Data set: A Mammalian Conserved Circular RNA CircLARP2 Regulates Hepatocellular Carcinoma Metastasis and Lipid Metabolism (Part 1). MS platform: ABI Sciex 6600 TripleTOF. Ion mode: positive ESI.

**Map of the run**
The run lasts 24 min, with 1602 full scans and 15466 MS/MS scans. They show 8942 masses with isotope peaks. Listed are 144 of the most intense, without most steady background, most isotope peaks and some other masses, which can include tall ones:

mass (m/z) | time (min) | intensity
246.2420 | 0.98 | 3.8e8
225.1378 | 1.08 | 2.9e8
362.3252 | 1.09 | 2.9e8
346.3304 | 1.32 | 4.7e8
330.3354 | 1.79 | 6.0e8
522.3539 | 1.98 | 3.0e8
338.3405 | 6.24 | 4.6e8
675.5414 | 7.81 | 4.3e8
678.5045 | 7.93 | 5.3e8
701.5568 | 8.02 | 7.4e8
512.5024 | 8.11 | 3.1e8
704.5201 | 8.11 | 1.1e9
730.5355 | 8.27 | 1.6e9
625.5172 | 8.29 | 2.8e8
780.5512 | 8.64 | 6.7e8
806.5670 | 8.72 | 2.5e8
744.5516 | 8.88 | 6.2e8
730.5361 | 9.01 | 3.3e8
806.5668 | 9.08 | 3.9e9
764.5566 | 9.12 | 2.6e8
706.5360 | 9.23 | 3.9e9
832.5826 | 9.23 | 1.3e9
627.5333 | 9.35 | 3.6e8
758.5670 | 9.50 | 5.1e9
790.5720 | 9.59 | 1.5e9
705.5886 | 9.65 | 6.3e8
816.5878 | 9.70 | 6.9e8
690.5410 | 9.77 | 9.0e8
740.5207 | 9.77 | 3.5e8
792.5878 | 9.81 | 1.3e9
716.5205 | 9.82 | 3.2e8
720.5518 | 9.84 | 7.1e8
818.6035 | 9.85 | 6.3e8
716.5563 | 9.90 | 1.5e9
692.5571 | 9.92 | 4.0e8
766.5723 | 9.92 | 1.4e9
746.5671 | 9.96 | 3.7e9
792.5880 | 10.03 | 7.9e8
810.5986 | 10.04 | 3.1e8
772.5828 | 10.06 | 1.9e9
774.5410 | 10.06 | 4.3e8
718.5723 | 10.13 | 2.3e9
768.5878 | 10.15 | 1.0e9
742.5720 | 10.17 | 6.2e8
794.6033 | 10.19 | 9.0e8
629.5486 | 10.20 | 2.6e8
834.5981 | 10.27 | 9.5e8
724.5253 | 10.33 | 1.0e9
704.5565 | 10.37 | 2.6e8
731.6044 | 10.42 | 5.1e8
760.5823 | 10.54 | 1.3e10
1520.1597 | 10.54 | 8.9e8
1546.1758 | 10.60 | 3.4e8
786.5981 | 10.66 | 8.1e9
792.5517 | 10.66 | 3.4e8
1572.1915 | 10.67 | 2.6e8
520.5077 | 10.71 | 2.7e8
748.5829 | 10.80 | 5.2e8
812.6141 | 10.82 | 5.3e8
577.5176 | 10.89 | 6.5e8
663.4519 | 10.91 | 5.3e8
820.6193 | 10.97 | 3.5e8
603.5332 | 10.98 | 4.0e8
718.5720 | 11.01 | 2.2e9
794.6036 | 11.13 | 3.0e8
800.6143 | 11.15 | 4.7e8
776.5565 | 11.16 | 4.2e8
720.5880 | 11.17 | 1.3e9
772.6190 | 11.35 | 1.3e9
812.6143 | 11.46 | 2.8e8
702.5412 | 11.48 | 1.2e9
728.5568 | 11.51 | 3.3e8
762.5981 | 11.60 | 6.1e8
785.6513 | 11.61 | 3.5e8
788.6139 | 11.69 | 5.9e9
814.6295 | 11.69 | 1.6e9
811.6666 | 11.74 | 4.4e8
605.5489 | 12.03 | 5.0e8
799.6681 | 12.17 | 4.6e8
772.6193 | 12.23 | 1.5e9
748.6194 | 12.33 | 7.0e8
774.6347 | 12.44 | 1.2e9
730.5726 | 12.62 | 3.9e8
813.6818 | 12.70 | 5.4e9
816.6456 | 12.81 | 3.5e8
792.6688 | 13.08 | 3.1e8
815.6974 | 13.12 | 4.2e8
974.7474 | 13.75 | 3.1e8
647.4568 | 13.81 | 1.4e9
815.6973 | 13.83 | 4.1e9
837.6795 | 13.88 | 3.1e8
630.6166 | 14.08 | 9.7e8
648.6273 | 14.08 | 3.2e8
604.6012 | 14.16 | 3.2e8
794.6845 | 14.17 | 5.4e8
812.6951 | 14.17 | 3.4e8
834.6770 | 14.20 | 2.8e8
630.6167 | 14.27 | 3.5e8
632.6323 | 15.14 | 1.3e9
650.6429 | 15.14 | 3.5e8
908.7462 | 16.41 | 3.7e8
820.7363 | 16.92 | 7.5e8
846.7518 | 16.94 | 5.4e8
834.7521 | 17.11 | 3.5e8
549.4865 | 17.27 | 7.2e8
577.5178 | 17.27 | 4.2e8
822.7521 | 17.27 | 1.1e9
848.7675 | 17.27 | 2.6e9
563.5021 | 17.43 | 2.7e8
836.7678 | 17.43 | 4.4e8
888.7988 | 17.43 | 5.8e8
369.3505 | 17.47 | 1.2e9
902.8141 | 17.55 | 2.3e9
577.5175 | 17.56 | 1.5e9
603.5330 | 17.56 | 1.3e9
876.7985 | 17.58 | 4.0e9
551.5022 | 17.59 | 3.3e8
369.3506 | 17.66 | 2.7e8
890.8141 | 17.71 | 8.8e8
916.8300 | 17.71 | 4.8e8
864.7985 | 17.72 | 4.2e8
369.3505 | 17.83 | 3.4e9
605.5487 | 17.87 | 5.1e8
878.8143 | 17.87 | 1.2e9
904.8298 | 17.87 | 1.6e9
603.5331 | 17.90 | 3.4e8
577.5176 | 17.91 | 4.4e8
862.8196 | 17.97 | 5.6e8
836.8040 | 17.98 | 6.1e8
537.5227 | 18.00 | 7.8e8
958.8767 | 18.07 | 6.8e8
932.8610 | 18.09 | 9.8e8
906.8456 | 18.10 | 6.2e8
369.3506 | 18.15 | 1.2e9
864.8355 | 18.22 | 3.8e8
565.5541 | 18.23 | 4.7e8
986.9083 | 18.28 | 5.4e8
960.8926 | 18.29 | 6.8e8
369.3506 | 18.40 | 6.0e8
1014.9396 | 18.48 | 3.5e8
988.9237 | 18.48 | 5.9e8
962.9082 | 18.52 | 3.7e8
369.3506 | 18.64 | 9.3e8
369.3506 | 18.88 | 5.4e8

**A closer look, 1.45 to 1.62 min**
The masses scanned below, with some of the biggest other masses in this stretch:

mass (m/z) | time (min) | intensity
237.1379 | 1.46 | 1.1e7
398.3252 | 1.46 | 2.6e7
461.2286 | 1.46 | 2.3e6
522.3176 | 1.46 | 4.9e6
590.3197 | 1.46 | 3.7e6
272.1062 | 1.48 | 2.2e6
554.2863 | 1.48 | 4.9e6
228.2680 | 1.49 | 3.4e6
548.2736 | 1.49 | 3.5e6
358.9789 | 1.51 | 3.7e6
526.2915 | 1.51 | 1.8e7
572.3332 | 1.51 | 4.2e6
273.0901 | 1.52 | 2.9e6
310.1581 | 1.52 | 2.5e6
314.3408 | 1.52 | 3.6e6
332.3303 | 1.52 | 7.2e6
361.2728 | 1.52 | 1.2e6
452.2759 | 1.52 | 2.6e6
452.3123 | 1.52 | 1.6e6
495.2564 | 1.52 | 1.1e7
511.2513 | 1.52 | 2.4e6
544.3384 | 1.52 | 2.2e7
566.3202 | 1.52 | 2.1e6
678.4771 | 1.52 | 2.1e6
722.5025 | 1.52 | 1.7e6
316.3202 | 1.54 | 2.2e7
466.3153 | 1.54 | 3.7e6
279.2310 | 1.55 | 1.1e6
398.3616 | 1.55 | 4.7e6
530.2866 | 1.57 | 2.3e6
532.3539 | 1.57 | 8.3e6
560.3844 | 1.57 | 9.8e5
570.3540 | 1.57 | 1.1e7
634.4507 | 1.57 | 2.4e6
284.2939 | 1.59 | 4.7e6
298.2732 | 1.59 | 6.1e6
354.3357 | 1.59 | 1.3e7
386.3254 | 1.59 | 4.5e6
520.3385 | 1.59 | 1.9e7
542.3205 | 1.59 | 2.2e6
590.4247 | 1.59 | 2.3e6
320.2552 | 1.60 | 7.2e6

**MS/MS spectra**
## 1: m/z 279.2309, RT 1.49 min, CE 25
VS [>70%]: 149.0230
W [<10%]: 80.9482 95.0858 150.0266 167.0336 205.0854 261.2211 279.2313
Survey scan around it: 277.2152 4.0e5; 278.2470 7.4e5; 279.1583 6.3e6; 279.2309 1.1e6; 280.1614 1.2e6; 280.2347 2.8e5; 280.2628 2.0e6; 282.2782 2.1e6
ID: Ion formula C18H31O2+; adduct and structure open. This scan alone may not settle the call. Some main peaks are unassigned, so the spectrum may be mixed. The spectrum may be mixed.

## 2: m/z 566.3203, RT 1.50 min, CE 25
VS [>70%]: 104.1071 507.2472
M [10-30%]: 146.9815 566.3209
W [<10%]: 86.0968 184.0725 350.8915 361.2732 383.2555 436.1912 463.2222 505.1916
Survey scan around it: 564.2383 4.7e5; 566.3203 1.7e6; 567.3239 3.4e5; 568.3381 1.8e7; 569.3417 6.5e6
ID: Likely the lipid LPC 20:4 (C28H50NO7P, [M+Na]+). (p = 0.89).
Fragment ions:
- 86.0968 C5H12N+
- 104.1071 C5H14NO+
- 146.9815 C2H5NaO4P+
- 507.2472 C25H41NaO7P+ (C3H9N lost)
- 566.3209 C28H50NNaO7P+ (precursor)

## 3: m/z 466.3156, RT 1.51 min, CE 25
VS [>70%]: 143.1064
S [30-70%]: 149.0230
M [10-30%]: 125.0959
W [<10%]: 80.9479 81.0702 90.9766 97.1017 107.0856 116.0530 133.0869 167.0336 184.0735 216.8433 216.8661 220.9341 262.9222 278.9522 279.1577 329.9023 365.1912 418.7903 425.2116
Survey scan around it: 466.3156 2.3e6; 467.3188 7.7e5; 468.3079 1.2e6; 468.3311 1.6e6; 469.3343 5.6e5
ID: C26H44NO6+; most likely C26H40O6 as [M+NH4]+. No structure assigned. (p = 0.87).
Fragment ions:
- 97.1017 C7H13+
- 125.0959 C8H13O+
- 143.1064 C8H15O2+
- 149.0230 C8H5O3+
- 167.0336 C8H7O4+

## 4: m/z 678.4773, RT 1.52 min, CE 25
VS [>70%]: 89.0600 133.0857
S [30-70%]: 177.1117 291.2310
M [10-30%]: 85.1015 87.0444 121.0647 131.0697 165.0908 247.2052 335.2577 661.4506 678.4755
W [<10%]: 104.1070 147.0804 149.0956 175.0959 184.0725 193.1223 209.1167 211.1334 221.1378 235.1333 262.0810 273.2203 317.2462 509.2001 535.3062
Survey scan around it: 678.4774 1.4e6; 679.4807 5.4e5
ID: Ion formula C35H68NO11+; adduct and structure open. (p = 0.99). Class: Phenol ethers.
Fragment ions:
- 85.1015 C6H13+
- 87.0444 C4H7O2+
- 89.0600 C4H9O2+
- 121.0647 C8H9O+
- 131.0697 C6H11O3+
- 133.0857 C6H13O3+
- 147.0804 C10H11O+
- 149.0956 C10H13O+
- 165.0908 C10H13O2+
- 175.0959 C8H15O4+
- 177.1117 C8H17O4+
- 209.1167 C12H17O3+
- 211.1334 C12H19O3+
- 221.1378 C10H21O5+
- 247.2052 C17H27O+
- 291.2310 C19H31O2+
- 335.2577 C21H35O3+
- 661.4506 C35H65O11+ (NH3 lost)
- 678.4755 C35H68NO11+ (precursor)

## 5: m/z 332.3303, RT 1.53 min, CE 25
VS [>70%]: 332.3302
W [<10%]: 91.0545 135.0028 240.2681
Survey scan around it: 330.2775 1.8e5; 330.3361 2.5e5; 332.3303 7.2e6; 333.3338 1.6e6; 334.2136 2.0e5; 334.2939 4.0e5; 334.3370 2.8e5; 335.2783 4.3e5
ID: Benzyl-dimethyl-tetradecylammonium, CCCCCCCCCCCCCC[N+](C)(C)Cc1ccccc1 or a close isomer (C23H42N, [M]+). (p = 0.92). Class: Benzene and substituted derivatives.
Structure candidates, most likely first:
- Benzyl-dimethyl-tetradecylammonium, CCCCCCCCCCCCCC[N+](C)(C)Cc1ccccc1 as [M]+ 0.48
- N-benzyl-14-methylpentadecan-1-amine, CC(C)CCCCCCCCCCCCCNCc1ccccc1 as [M+H]+ 0.07
- N-benzylhexadecan-1-amine, CCCCCCCCCCCCCCCCNCc1ccccc1 as [M+H]+ 0.06
- something else 0.39
Fragment ions:
- 91.0545 C7H7+
- 240.2681 C16H34N+ (C7H8 lost)
- 332.3302 C23H42N+ (precursor)

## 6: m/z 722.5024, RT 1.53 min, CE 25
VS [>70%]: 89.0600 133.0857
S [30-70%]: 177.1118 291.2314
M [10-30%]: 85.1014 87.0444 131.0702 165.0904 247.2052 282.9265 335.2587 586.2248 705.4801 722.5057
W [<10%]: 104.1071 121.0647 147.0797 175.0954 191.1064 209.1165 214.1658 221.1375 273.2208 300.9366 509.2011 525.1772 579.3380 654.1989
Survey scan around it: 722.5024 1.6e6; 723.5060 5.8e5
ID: Ion formula C37H72NO12+; adduct and structure open. (p = 0.98). Class: Phenol ethers.
Fragment ions:
- 85.1014 C6H13+
- 87.0444 C4H7O2+
- 89.0600 C4H9O2+
- 121.0647 C8H9O+
- 131.0702 C6H11O3+
- 133.0857 C6H13O3+
- 147.0797 C10H11O+
- 165.0904 C10H13O2+
- 177.1118 C8H17O4+
- 191.1064 C12H15O2+
- 209.1165 C12H17O3+
- 221.1375 C10H21O5+
- 247.2052 C17H27O+
- 273.2208 C19H29O+
- 291.2314 C19H31O2+
- 335.2587 C21H35O3+
- 579.3380 C28H51O12+
- 705.4801 C37H69O12+ (NH3 lost)
- 722.5057 C37H72NO12+ (precursor)

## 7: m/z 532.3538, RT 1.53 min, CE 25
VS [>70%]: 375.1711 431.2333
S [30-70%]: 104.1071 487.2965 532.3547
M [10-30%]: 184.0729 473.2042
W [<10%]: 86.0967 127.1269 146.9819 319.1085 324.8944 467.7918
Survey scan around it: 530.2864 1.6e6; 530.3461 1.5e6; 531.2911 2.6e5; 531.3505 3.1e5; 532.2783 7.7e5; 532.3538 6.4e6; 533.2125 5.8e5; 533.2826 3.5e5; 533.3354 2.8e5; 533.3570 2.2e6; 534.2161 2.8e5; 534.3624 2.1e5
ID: Mass differences fit C2H7N to 487.2965. By mass alone: 104.1071 C5H14NO+, 86.0967 C5H12N+. Commonly read as 104.1071 (choline), though other structures fit. No confident formula. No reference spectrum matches.

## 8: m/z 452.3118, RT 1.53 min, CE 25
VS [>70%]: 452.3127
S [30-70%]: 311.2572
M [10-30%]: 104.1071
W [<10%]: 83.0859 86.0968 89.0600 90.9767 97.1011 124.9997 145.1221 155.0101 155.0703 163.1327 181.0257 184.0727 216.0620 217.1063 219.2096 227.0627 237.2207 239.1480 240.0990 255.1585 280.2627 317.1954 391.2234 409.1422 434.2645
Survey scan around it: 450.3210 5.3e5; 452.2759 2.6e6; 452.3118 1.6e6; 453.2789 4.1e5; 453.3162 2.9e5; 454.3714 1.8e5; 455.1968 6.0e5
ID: A weak lead: LPC O-14:1, C22H46NO6P, [M+H]+. (p = 0.57) The spectrum may be mixed.
Fragment ions:
- 86.0968 C5H12N+
- 104.1071 C5H14NO+
- 145.1221 C8H17O2+
- 163.1327 C8H19O3+
- 181.0257 C5H10O5P+
- 184.0727 C5H15NO4P+
- 240.0990 C8H19NO5P+
- 280.2627 C18H34NO+
- 311.2572 C19H35O3+
- 452.3127 C22H47NO6P+ (precursor)

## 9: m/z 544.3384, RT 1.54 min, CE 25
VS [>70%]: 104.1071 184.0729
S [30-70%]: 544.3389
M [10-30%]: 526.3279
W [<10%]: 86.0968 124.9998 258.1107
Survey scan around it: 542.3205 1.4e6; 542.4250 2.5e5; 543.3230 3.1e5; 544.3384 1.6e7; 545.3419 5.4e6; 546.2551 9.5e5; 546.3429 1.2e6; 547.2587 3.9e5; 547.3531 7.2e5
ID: Elutes with scan 2, and the two masses fit one molecule, C28H50NO7P, as [M+Na]+ there and [M+H]+ here. [M+H]+ of LPC 20:4, C28H50NO7P (rule-based lipid annotation). Double-bond position and branching are not determined.
Fragment ions:
- 86.0968 C5H12N+
- 104.1071 C5H14NO+
- 184.0729 C5H15NO4P+
- 526.3279 C28H49NO6P+ (H2O lost)
- 544.3389 C28H51NO7P+ (precursor)

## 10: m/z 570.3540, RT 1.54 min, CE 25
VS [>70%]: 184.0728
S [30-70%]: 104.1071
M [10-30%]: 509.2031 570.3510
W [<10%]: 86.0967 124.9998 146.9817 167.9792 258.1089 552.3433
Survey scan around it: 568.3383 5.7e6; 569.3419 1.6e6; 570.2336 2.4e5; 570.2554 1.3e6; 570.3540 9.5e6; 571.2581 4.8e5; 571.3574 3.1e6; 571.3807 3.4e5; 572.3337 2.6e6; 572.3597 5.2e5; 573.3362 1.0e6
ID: [M+H]+ of LPC 22:5, C30H52NO7P (rule-based lipid annotation). The chain is known only by its carbons and double bonds.
Fragment ions:
- 86.0967 C5H12N+
- 104.1071 C5H14NO+
- 184.0728 C5H15NO4P+
- 552.3433 C30H51NO6P+ (H2O lost)
- 570.3510 C30H53NO7P+ (precursor)

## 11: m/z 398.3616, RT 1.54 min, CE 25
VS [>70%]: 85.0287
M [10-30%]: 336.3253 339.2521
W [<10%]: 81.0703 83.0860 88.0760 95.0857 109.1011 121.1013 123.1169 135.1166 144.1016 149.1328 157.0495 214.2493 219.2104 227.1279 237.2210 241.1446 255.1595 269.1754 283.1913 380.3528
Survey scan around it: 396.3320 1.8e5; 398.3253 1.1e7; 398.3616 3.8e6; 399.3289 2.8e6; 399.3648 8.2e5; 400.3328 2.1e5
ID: Tentative formulas, best first: C24H48NO3+, score 0.95. Top candidate: [M+H]+ of C24H47NO3. Under C24H48NO3+: fragment formulas: 336.3253 C22H42NO+, 237.2210 C16H29O+, 85.0287 C4H5O2+. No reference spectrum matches. The spectrum may be mixed.

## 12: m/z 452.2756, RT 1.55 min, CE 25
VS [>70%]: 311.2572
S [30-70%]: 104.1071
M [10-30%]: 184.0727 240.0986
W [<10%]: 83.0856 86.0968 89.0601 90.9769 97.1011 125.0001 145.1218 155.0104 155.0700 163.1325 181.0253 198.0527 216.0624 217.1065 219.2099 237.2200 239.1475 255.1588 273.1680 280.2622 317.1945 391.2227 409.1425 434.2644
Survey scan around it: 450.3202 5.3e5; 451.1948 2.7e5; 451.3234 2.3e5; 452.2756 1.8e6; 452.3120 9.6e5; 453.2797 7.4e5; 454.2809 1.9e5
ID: Ion formula C21H43NO7P+; adduct and structure open. (p = 1.00). Class: Glycerophospholipids.
Fragment ions:
- 86.0968 C5H12N+
- 89.0601 C4H9O2+
- 104.1071 C5H14NO+
- 145.1218 C8H17O2+
- 155.0104 C3H8O5P+
- 163.1325 C8H19O3+
- 181.0253 C5H10O5P+
- 184.0727 C5H15NO4P+
- 311.2572 C19H35O3+

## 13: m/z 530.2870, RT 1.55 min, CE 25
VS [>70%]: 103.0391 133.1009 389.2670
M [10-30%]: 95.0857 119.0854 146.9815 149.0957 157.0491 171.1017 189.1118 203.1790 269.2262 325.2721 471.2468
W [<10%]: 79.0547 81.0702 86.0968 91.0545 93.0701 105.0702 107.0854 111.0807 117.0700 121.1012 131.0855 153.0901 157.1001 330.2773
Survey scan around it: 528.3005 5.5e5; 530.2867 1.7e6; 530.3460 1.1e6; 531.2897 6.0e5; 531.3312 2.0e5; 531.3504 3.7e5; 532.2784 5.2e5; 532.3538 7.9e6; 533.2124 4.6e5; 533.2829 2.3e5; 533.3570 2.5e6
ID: Ion formula C26H45NO8P+; adduct and structure open. (p = 0.98). Class: Glycerophospholipids.
Fragment ions:
- 79.0547 C6H7+
- 81.0702 C6H9+
- 86.0968 C5H12N+
- 91.0545 C7H7+
- 93.0701 C7H9+
- 95.0857 C7H11+
- 103.0391 C4H7O3+
- 105.0702 C8H9+
- 107.0854 C8H11+
- 111.0807 C7H11O+
- 117.0700 C9H9+
- 119.0854 C9H11+
- 121.1012 C9H13+
- 131.0855 C10H11+
- 133.1009 C10H13+
- 149.0957 C10H13O+
- 153.0901 C9H13O2+
- 157.0491 C7H9O4+
- 171.1017 C9H15O3+
- 189.1118 C9H17O4+
- 203.1790 C15H23+
- 269.2262 C20H29+

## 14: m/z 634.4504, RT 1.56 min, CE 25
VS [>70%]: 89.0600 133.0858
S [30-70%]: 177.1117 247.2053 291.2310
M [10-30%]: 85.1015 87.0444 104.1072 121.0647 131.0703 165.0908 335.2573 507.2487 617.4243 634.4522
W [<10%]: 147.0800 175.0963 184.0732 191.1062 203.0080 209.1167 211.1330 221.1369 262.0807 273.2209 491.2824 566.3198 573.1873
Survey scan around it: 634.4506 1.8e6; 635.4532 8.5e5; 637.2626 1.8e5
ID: Tentatively Nonoxynol-9, CCCCCCCCCc1ccc(OCCOCCOCCOCCOCCOCCOCCOCCOCCO)cc1 (C33H60O10, [M+NH4]+). (p = 0.52). Class: Phenol ethers.
Structure candidates for C33H60O10 [M+NH4]+, most likely first:
- Nonoxynol-9, CCCCCCCCCc1ccc(OCCOCCOCCOCCOCCOCCOCCOCCOCCO)cc1 0.52
- CCC(C)CCC(CC)c1ccc(OCCOCCOCCOCCOCCOCCOCCOCCOCCO)cc1 0.07
- CCC(C)CC(C)(CC)c1ccc(OCCOCCOCCOCCOCCOCCOCCOCCOCCO)cc1 0.06
- CCCCCCC(C)(C)c1ccc(OCCOCCOCCOCCOCCOCCOCCOCCOCCO)cc1 0.05
- something else 0.30
Fragment ions:
- 85.1015 C6H13+
- 87.0444 C4H7O2+
- 89.0600 C4H9O2+
- 121.0647 C8H9O+
- 131.0703 C6H11O3+
- 133.0858 C6H13O3+
- 147.0800 C10H11O+
- 165.0908 C10H13O2+
- 175.0963 C8H15O4+
- 177.1117 C8H17O4+
- 191.1062 C12H15O2+
- 209.1167 C12H17O3+
- 211.1330 C12H19O3+
- 247.2053 C17H27O+
- 273.2209 C19H29O+
- 291.2310 C19H31O2+
- 335.2573 C21H35O3+
- 617.4243 C33H61O10+ (NH3 lost)
- 634.4522 C33H64NO10+ (precursor)

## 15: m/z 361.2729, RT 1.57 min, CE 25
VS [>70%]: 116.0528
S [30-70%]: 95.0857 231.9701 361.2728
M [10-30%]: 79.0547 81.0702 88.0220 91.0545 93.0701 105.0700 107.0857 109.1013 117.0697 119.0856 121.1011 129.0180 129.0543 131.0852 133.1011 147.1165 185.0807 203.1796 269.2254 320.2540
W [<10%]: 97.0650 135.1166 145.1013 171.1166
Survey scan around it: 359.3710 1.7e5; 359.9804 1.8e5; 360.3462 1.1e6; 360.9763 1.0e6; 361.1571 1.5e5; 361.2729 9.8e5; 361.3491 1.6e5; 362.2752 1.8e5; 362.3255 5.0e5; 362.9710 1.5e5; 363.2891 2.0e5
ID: Best ion formula, uncertain: C23H37O3+. (p = 0.69) The spectrum may be mixed.
Fragment ions:
- 79.0547 C6H7+
- 81.0702 C6H9+
- 91.0545 C7H7+
- 93.0701 C7H9+
- 95.0857 C7H11+
- 97.0650 C6H9O+
- 105.0700 C8H9+
- 107.0857 C8H11+
- 109.1013 C8H13+
- 117.0697 C9H9+
- 119.0856 C9H11+
- 121.1011 C9H13+
- 129.0543 C6H9O3+
- 131.0852 C10H11+
- 133.1011 C10H13+
- 135.1166 C10H15+
- 145.1013 C11H13+
- 147.1165 C11H15+
- 171.1166 C13H15+
- 203.1796 C15H23+
- 361.2728 C23H37O3+ (precursor)

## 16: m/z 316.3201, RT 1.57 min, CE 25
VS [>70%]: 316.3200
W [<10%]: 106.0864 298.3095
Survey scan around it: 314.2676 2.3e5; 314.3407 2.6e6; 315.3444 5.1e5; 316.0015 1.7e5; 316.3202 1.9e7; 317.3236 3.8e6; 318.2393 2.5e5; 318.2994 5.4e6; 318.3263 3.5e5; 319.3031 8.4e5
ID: Ion formula C19H42NO2+; adduct and structure open.

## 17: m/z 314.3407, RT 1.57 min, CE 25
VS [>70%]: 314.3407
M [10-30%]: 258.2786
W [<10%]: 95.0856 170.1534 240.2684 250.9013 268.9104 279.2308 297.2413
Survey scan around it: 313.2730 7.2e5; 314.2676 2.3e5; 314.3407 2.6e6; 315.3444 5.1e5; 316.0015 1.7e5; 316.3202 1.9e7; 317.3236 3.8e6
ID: Best ion formula, uncertain: C20H44NO+. (p = 0.80).
Fragment ions:
- 95.0856 C7H11+
- 240.2684 C16H34N+ (C4H10O lost)
- 258.2786 C16H36NO+ (C4H8 lost)
- 314.3407 C20H44NO+ (precursor)

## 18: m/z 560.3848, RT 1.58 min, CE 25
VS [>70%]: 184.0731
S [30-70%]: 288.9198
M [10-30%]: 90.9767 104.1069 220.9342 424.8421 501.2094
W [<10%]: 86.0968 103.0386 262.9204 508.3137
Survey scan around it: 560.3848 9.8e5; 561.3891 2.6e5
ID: By mass alone: 104.1069 C5H14NO+, 103.0386 C4H7O3+, 86.0968 C5H12N+. Commonly read as 104.1069 (choline), though other structures fit. No confident formula. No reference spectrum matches.

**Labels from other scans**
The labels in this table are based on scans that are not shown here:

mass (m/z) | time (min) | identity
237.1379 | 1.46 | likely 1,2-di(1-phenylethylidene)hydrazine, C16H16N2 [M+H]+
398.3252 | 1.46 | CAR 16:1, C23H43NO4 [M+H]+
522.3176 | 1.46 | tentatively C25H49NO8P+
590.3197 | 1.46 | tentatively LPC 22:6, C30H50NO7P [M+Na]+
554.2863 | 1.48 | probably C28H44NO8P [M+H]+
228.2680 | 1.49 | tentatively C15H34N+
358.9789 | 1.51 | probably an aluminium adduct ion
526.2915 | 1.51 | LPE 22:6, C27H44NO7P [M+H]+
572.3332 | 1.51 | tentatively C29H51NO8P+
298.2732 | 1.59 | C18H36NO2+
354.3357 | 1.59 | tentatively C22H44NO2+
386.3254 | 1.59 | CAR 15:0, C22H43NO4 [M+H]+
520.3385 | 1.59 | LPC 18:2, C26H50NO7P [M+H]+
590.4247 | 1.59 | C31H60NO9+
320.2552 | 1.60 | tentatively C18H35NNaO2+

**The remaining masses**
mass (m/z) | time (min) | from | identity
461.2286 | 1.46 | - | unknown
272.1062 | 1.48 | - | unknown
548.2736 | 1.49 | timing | probably [M+Na]+ of the molecule that gives 526.2915 (LPE 22:6)
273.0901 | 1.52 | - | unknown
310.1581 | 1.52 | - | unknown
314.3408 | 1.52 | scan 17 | tentatively C20H44NO+
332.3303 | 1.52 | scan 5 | Benzyl-dimethyl-tetradecylammonium or an isomer, C23H42N [M]+, usually a lab contaminant
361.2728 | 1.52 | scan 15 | tentatively C23H37O3+ (the spectrum may be mixed)
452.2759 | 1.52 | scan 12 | C21H43NO7P+
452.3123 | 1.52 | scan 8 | tentatively LPC O-14:1, C22H46NO6P [M+H]+ (the spectrum may be mixed)
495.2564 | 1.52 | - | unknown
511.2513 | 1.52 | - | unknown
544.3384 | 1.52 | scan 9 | LPC 20:4, C28H50NO7P [M+H]+
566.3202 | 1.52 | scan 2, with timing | probably [M+Na]+ of the molecule that gives 544.3384 (LPC 20:4)
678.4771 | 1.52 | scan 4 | C35H68NO11+
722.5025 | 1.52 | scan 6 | C37H72NO12+
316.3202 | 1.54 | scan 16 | probably C19H42NO2+
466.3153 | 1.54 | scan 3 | probably C26H40O6 [M+NH4]+
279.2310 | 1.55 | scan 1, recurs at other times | probably C18H31O2+ (the spectrum may be mixed) (perhaps background, or a peak's tail)
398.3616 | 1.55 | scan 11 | unknown
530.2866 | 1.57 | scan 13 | C26H45NO8P+
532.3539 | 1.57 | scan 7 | unknown
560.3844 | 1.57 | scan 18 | unknown
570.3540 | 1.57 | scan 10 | LPC 22:5, C30H52NO7P [M+H]+
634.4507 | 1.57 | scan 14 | tentatively Nonoxynol-9, C33H60O10 [M+NH4]+, usually a lab contaminant
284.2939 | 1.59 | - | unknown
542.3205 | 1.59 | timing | probably [M+Na]+ of the molecule that gives 520.3385 (LPC 18:2)

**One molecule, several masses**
- At 1.51 min, 2 masses probably come from one molecule, LPE 22:6 (C27H44NO7P): 526.2915 [M+H]+ and 548.2736 [M+Na]+.
- At 1.52 min, 2 masses probably come from one molecule, LPC 20:4 (C28H50NO7P): 544.3384 [M+H]+ and 566.3202 [M+Na]+.
- At 1.59 min, 2 masses probably come from one molecule, LPC 18:2 (C26H50NO7P): 520.3385 [M+H]+ and 542.3205 [M+Na]+.